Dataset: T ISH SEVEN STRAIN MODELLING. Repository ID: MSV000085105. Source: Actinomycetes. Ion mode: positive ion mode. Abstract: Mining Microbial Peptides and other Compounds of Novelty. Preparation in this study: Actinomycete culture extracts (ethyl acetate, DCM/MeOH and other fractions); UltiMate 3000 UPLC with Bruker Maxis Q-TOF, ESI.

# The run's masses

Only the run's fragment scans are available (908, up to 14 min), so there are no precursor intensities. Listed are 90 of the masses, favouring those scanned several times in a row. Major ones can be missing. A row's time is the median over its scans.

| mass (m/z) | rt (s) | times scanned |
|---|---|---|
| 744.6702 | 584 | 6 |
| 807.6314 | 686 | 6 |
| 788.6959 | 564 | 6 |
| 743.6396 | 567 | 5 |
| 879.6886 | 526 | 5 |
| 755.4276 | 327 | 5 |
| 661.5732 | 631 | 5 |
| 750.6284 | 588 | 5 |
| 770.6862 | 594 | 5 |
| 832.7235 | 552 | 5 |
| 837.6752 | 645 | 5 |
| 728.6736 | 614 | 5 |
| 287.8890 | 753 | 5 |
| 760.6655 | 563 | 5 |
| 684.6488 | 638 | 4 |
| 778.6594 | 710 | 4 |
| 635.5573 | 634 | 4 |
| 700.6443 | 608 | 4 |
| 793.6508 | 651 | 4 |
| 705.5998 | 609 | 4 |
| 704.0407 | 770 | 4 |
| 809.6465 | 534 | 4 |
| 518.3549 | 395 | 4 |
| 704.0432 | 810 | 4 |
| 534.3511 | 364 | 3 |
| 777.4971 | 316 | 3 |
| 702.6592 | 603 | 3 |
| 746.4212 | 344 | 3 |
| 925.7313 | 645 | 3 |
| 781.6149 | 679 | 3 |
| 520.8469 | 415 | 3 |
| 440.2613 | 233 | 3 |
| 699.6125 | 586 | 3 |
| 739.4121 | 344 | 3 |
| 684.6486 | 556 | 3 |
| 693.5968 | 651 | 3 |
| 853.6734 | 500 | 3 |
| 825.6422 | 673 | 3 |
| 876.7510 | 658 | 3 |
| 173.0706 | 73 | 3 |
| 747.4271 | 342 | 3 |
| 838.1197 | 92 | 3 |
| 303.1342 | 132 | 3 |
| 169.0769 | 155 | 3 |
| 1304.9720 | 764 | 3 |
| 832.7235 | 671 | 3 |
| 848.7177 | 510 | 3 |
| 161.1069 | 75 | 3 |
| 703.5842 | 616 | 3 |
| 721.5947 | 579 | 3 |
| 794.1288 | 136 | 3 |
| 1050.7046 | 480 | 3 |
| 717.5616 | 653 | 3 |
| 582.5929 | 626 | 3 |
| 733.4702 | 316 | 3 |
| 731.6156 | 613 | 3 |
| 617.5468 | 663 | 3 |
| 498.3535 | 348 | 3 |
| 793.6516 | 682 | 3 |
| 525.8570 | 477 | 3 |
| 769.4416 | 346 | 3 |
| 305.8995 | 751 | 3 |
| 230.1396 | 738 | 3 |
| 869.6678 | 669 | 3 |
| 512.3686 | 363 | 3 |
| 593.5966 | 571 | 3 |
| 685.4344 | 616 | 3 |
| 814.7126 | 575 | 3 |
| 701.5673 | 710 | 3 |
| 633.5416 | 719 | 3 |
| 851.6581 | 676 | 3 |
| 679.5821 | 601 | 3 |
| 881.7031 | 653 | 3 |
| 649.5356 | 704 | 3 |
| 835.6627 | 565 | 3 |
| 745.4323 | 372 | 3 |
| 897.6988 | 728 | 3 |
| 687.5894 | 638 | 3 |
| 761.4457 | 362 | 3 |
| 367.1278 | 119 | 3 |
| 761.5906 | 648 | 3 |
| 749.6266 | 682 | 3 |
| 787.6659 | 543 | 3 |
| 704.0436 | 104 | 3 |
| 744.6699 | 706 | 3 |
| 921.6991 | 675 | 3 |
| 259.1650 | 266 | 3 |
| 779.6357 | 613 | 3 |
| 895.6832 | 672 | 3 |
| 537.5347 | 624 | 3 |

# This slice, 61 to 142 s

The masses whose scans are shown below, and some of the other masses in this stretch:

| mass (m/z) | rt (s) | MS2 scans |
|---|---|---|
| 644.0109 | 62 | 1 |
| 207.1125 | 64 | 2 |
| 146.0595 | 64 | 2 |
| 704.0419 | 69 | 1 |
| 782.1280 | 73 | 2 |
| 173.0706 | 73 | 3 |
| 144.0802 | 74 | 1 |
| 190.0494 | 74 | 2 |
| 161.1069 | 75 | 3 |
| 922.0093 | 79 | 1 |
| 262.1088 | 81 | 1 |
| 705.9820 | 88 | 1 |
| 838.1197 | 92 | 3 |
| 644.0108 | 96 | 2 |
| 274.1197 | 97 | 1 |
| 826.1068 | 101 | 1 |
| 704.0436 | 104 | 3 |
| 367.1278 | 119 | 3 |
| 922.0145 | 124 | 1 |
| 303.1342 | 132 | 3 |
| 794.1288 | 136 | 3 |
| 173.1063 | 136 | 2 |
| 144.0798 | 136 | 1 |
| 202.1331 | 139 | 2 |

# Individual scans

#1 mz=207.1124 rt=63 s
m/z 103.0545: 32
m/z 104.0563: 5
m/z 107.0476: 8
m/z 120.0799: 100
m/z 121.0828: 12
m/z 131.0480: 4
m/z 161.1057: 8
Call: Likely formula C11H14N2O2 ([M+H]+, ion C11H15N2O2+). (p = 0.96). Class: Carboxylic acids and derivatives.
Chance of each structure for C11H14N2O2 [M+H]+:
CC(N)=NC(Cc1ccccc1)C(=O)O (in silico) 0.17
none of these 0.83
Annotated peaks:
103.0545 C8H7+
107.0476 C7H7O+
120.0799 C8H10N+
131.0480 C9H7O+
161.1057 C10H13N2+

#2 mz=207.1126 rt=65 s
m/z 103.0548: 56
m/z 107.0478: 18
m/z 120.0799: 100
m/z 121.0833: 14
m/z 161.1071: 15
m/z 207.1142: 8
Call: Likely formula C11H14N2O2 ([M+H]+, ion C11H15N2O2+). (p = 0.95). Class: Carboxylic acids and derivatives.
Chance of each structure for C11H14N2O2 [M+H]+:
CC(N)=NC(Cc1ccccc1)C(=O)O (in silico) 0.17
none of these 0.83
Annotated peaks:
103.0548 C8H7+
107.0478 C7H7O+
120.0799 C8H10N+
161.1071 C10H13N2+
207.1142 precursor

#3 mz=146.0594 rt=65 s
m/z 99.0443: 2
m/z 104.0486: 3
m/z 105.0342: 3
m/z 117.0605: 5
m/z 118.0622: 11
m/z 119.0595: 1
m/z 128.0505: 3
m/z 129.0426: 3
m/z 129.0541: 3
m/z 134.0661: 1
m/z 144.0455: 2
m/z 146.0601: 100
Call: Ion formula C9H8NO+; adduct and structure open.

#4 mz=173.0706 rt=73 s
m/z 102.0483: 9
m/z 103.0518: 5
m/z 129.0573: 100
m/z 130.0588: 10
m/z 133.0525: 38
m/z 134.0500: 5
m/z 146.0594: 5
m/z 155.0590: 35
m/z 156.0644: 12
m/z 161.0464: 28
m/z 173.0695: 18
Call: Likely formula C10H8N2O ([M+H]+, ion C10H9N2O+). (p = 0.97).
Chance of each structure for C10H8N2O [M+H]+:
4-quinolylaldoxime, ON=Cc1ccnc2ccccc12 0.09
N-(quinolin-6-ylmethylidene)hydroxylamine, ON=Cc1ccc2ncccc2c1 0.06
none of these 0.85
Annotated peaks:
146.0594 C9H8NO+
155.0590 C10H7N2+
173.0695 precursor

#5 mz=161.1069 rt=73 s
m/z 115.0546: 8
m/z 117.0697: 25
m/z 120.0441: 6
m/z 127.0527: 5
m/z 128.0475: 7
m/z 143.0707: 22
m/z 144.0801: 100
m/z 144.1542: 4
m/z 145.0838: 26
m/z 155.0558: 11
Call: Ion formula C10H13N2+; adduct and structure open. Another ion of the same compound would help confirm this. (p = 0.90).
Annotated peaks:
115.0546 C9H7+
117.0697 C9H9+
144.0801 C10H10N+

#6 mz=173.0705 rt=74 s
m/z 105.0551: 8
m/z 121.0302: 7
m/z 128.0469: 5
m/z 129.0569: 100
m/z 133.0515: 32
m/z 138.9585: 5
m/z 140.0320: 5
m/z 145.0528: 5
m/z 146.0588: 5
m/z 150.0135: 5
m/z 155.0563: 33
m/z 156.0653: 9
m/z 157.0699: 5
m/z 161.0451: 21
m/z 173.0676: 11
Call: Ion formula probably C10H9N2O+. The call may need more than this one scan. (p = 0.68).
Chance of each structure for C10H8N2O [M+H]+:
4-quinolylaldoxime, ON=Cc1ccnc2ccccc12 0.06
N-(quinolin-6-ylmethylidene)hydroxylamine, ON=Cc1ccc2ncccc2c1 0.04
none of these 0.90
Annotated peaks:
146.0588 C9H8NO+

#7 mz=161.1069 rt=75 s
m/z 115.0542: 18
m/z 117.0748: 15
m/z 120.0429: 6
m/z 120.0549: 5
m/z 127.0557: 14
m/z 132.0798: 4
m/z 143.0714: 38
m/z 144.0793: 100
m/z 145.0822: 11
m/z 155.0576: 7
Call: Likely Tryptamine, NCCc1c[nH]c2ccccc12 (C10H12N2, [M+H]+). (p = 0.80). Class: Indoles and derivatives.
Chance of each structure for C10H12N2 [M+H]+:
Tryptamine, NCCc1c[nH]c2ccccc12 0.80
none of these 0.20
Annotated peaks:
115.0542 C9H7+
132.0798 C9H10N+
144.0793 C10H10N+

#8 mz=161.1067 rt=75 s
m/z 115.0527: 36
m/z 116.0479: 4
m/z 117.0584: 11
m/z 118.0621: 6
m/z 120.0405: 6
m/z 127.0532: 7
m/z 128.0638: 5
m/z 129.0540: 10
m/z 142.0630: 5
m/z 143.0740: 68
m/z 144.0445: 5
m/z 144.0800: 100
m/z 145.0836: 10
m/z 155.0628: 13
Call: Likely Tryptamine, NCCc1c[nH]c2ccccc12 (C10H12N2, [M+H]+). (p = 0.79). Class: Indoles and derivatives.
Chance of each structure for C10H12N2 [M+H]+:
Tryptamine, NCCc1c[nH]c2ccccc12 0.79
none of these 0.21
Annotated peaks:
115.0527 C9H7+
116.0479 C8H6N+
144.0800 C10H10N+

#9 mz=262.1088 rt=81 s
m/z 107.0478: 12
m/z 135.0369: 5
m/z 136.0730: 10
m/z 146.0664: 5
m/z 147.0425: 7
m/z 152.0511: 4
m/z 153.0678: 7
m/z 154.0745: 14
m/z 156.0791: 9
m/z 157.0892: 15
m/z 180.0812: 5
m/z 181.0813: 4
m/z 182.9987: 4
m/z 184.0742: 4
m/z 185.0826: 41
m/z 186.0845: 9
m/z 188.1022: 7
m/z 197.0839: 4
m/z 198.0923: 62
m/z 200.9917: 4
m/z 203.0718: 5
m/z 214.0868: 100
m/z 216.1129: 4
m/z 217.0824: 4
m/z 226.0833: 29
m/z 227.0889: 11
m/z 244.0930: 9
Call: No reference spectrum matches. Candidate ion formulas, none certain: C14H16NO4+, score 0.31. Neutral losses: CH2O2 + H2O to 198.0923.

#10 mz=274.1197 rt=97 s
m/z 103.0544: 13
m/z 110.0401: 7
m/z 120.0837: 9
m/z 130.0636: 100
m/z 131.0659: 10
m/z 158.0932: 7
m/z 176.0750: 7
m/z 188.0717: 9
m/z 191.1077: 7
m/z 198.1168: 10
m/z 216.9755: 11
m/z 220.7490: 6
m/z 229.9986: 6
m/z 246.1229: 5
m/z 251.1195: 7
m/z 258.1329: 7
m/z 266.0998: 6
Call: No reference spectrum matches. Candidate ion formulas, none certain: C12H21NO4P+, score 0.21; C14H16N3O3+, score 0.09. By mass alone: 103.0544 C8H7+.

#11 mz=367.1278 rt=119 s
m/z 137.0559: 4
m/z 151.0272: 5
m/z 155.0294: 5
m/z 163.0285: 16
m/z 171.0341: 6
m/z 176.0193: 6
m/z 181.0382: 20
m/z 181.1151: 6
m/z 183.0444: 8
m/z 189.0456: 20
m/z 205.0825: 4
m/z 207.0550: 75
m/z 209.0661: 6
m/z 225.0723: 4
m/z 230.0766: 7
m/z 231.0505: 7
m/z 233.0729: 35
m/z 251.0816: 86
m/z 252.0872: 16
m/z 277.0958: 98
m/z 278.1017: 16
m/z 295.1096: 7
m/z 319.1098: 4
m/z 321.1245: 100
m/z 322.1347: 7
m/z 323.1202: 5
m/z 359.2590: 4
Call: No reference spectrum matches. Candidate ion formulas, none certain: C12H23N4O7S+, score 0.17.

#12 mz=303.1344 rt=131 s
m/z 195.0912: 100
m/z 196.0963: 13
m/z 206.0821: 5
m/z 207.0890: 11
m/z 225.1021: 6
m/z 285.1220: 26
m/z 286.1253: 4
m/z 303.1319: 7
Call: Tentatively Aspergillspin B, OCC(O)C(O)CC(O)c1nccc2c1[nH]c1ccccc12 (C16H18N2O4, [M+H]+). (p = 0.62). Class: Harmala alkaloids.
Chance of each structure for C16H18N2O4 [M+H]+:
Aspergillspin B, OCC(O)C(O)CC(O)c1nccc2c1[nH]c1ccccc12 0.62
none of these 0.38
Annotated peaks:
195.0912 C13H11N2+
206.0821 C11H12NO3+
225.1021 C14H13N2O+
285.1220 C16H17N2O3+
303.1319 precursor

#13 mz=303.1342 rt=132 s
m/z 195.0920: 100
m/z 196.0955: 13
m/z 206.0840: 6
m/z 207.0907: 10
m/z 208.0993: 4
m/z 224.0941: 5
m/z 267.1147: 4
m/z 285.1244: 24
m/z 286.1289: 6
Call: Tentatively Aspergillspin B, OCC(O)C(O)CC(O)c1nccc2c1[nH]c1ccccc12 (C16H18N2O4, [M+H]+). (p = 0.63). Class: Harmala alkaloids.
Chance of each structure for C16H18N2O4 [M+H]+:
Aspergillspin B, OCC(O)C(O)CC(O)c1nccc2c1[nH]c1ccccc12 0.63
none of these 0.37
Annotated peaks:
195.0920 C13H11N2+
207.0907 C14H11N2+
285.1244 C16H17N2O3+

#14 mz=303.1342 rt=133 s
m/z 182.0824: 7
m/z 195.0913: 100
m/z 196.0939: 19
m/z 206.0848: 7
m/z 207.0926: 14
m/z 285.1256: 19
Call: Tentatively Aspergillspin B, OCC(O)C(O)CC(O)c1nccc2c1[nH]c1ccccc12 (C16H18N2O4, [M+H]+). (p = 0.63). Class: Harmala alkaloids.
Chance of each structure for C16H18N2O4 [M+H]+:
Aspergillspin B, OCC(O)C(O)CC(O)c1nccc2c1[nH]c1ccccc12 0.63
none of these 0.37
Annotated peaks:
195.0913 C13H11N2+
207.0926 C14H11N2+

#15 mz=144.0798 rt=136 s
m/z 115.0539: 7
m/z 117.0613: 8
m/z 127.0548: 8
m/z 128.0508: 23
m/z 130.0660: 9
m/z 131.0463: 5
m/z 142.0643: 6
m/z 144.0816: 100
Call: Ion formula C10H10N+; adduct and structure open.

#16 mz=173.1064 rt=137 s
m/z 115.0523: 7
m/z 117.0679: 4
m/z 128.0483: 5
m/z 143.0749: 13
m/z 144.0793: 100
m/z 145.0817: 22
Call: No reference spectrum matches. Candidate ion formulas, none certain: C11H13N2+, score 0.65. The first would be C11H12N2 as [M+H]+. Under C11H13N2+: assigned product ions: 144.0793 C10H10N+, 128.0483 C9H6N+.

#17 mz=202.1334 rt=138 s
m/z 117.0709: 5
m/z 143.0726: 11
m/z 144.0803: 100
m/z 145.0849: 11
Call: Likely formula C12H15N3 ([M+H]+, ion C12H16N3+). (p = 0.76). Class: Indoles and derivatives.
Annotated peaks:
117.0709 C9H9+
144.0803 C10H10N+

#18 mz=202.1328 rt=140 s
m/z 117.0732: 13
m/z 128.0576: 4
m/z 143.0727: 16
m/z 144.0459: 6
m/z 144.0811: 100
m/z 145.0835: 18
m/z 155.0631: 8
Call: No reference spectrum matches. Candidate ion formulas, none certain: C12H16N3+, score 0.18. By mass alone: 144.0811 C10H10N+.

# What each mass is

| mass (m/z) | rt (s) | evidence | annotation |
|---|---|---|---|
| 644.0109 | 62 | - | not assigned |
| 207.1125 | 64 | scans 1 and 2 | probably C11H14N2O2 [M+H]+ |
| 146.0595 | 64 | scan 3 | probably C9H8NO+ |
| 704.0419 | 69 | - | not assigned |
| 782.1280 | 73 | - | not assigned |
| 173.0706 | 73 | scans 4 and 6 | probably C10H8N2O [M+H]+ |
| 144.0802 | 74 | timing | probably [M+H-NH3]+ of the molecule that gives 161.1069 (likely Tryptamine) |
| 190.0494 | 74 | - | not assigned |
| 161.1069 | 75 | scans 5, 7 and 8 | likely Tryptamine, C10H12N2 [M+H]+ |
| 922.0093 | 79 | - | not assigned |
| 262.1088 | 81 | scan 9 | not assigned |
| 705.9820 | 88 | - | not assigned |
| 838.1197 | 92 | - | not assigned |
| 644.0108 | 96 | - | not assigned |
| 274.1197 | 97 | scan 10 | not assigned |
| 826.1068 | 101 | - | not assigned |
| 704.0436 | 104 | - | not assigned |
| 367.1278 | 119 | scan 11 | not assigned |
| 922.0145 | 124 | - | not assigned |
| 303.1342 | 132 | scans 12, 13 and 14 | tentatively Aspergillspin B, C16H18N2O4 [M+H]+ |
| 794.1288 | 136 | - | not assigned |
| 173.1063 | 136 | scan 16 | not assigned |
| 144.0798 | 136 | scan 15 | probably C10H10N+ |
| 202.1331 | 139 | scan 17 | probably C12H15N3 [M+H]+ |

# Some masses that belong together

- At 75 s, 2 masses probably come from one molecule, likely Tryptamine (C10H12N2): 161.1069 [M+H]+ and 144.0802 [M+H-NH3]+.